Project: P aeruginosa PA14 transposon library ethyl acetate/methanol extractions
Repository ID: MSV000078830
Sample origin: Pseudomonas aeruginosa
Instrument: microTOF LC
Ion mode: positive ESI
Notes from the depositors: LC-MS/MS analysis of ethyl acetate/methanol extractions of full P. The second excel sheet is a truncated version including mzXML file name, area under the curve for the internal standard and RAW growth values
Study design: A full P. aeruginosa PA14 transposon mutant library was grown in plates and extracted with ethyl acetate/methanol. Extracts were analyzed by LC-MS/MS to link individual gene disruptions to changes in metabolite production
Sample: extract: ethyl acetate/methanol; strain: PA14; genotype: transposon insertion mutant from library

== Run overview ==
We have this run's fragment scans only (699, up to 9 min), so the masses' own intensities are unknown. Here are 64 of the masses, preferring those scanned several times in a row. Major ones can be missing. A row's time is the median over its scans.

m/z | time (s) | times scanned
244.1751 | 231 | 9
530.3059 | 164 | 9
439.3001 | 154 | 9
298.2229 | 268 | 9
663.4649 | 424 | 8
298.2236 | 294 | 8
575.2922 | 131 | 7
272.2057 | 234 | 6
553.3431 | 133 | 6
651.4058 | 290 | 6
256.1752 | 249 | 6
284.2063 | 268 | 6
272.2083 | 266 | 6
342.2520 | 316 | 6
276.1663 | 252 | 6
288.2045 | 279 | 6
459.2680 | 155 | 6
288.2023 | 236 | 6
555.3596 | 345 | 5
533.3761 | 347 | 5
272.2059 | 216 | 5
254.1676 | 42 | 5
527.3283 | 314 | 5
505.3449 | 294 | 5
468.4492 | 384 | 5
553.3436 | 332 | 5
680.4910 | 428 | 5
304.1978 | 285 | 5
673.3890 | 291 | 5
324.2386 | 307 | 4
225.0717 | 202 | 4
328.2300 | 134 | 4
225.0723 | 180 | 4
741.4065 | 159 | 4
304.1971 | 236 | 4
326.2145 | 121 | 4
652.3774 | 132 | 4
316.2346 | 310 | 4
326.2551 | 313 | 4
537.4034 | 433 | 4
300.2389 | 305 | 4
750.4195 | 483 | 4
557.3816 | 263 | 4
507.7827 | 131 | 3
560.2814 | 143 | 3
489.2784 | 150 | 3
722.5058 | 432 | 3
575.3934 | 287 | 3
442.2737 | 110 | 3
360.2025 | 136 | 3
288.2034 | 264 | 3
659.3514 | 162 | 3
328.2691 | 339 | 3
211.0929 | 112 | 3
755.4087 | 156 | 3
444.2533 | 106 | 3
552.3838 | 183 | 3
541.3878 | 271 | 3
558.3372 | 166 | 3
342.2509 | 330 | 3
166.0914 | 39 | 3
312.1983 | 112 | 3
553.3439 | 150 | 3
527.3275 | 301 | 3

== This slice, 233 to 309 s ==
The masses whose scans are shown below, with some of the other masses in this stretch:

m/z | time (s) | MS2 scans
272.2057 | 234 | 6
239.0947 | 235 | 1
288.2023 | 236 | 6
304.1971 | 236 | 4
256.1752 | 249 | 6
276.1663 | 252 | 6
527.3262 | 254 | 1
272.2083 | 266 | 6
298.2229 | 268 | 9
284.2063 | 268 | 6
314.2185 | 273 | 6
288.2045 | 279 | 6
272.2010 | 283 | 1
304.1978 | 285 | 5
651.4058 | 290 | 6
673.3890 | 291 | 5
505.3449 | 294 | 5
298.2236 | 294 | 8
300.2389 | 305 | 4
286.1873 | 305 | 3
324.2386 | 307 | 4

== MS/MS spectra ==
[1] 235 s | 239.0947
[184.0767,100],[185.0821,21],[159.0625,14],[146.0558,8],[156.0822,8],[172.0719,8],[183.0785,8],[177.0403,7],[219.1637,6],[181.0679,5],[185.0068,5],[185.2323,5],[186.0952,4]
Reads as calcium adduct ion (CaC9H17N3O2+). A better scan would help confirm this. (p = 0.62)

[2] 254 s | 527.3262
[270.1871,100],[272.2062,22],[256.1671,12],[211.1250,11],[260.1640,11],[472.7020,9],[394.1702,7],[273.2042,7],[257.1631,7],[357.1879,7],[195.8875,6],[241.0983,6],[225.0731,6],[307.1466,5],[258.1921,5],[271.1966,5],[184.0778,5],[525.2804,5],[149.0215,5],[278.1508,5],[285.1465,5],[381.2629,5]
Best ion formula, uncertain: C26H48NaO9+. A better scan would help confirm this. Some main peaks are unassigned, so the spectrum may be mixed.

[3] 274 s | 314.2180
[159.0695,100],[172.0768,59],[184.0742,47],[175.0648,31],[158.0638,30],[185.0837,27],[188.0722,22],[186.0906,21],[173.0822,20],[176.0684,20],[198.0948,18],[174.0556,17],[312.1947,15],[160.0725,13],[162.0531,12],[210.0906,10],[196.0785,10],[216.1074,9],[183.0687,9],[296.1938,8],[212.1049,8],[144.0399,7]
Reads as calcium adduct ion (CaC17H33NNa+). (p = 0.66)

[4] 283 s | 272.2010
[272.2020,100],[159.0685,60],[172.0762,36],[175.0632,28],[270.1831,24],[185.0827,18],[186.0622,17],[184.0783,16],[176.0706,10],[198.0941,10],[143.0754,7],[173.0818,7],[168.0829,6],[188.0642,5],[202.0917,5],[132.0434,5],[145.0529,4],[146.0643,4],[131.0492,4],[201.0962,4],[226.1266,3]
Likely formula C18H25NO ([M+H]+, ion C18H26NO+).

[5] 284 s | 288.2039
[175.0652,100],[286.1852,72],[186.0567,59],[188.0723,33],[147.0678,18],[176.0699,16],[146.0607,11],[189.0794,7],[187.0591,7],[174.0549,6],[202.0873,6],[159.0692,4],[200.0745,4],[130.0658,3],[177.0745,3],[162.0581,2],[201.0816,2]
Reads as calcium adduct ion (CaC17H30N+). (p = 0.56)

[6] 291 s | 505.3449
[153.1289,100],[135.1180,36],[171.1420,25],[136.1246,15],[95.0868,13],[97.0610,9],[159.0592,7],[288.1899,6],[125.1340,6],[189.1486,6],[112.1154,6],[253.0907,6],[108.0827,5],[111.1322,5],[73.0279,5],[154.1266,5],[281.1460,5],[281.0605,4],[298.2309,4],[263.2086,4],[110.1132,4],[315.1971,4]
Likely Rha-C10-C10, CCCCCCCC(CC(=O)O)OC(=O)CC(CCCCCCC)OC1OC(C)C(O)C(O)C1O or a close isomer (C26H48O9, [M+H]+). (p = 0.76). Class: Fatty Acyls.
Peak assignments:
  73.0279 C3H5O2+
  95.0868 C7H11+
  125.1340 C9H17+
  135.1180 C10H15+
  153.1289 C10H17O+
  189.1486 C10H21O3+
  253.0907 C9H17O8+

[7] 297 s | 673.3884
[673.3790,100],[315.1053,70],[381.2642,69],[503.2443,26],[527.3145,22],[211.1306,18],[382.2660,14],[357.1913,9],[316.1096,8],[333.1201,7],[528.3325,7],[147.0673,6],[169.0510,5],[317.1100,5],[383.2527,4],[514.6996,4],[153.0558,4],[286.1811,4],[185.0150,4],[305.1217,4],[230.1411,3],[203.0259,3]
[M+Na]+ of C32H58O13; a weak lead is Rha-Rha-C10-C10, CCCCCCCC(CC(=O)O)OC(=O)CC(CCCCCCC)OC1OC(C)C(O)C(O)C1OC1OC(C)C(O)C(O)C1O or something close to it. (p = 0.64). Class: Fatty Acyls.
Peak assignments:
  153.0558 C8H9O3+
  169.0510 C8H9O4+
  333.1201 C14H21O9+
  527.3145 C26H48NaO9+
  673.3790 precursor

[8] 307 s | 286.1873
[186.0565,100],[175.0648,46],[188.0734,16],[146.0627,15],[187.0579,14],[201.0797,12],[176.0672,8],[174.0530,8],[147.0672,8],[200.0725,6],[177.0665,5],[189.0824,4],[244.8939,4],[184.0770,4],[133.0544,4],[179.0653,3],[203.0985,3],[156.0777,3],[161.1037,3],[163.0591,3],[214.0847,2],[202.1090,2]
Reads as calcium adduct ion (CaC17H28N+). A better scan would help confirm this. (p = 0.69)

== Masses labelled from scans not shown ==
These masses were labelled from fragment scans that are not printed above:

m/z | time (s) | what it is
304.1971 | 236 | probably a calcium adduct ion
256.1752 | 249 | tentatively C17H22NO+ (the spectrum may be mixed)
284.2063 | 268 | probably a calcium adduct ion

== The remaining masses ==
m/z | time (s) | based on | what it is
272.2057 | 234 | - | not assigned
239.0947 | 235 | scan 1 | probably a calcium adduct ion
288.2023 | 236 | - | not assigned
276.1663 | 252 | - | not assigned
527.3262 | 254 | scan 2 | tentatively C26H48NaO9+ (the spectrum may be mixed)
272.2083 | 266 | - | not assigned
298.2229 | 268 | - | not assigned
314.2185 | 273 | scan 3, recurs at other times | probably a calcium adduct ion (perhaps background, or a peak's tail)
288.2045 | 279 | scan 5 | probably a calcium adduct ion
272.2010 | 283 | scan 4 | probably C18H25NO [M+H]+
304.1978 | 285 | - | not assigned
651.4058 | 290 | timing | probably [M+H]+ of the molecule that gives 673.3890 (tentatively Rha-Rha-C10-C10 or an isomer)
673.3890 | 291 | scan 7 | tentatively Rha-Rha-C10-C10 or an isomer, C32H58O13 [M+Na]+
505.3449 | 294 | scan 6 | likely Rha-C10-C10 or an isomer, C26H48O9 [M+H]+
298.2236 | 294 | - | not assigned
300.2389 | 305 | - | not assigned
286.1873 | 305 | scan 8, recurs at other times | probably a calcium adduct ion (perhaps background, or a peak's tail)
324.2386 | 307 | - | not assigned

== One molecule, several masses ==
- At 291 s, 2 masses probably come from one molecule, tentatively Rha-Rha-C10-C10 or an isomer (C32H58O13): 673.3890 [M+Na]+ and 651.4058 [M+H]+.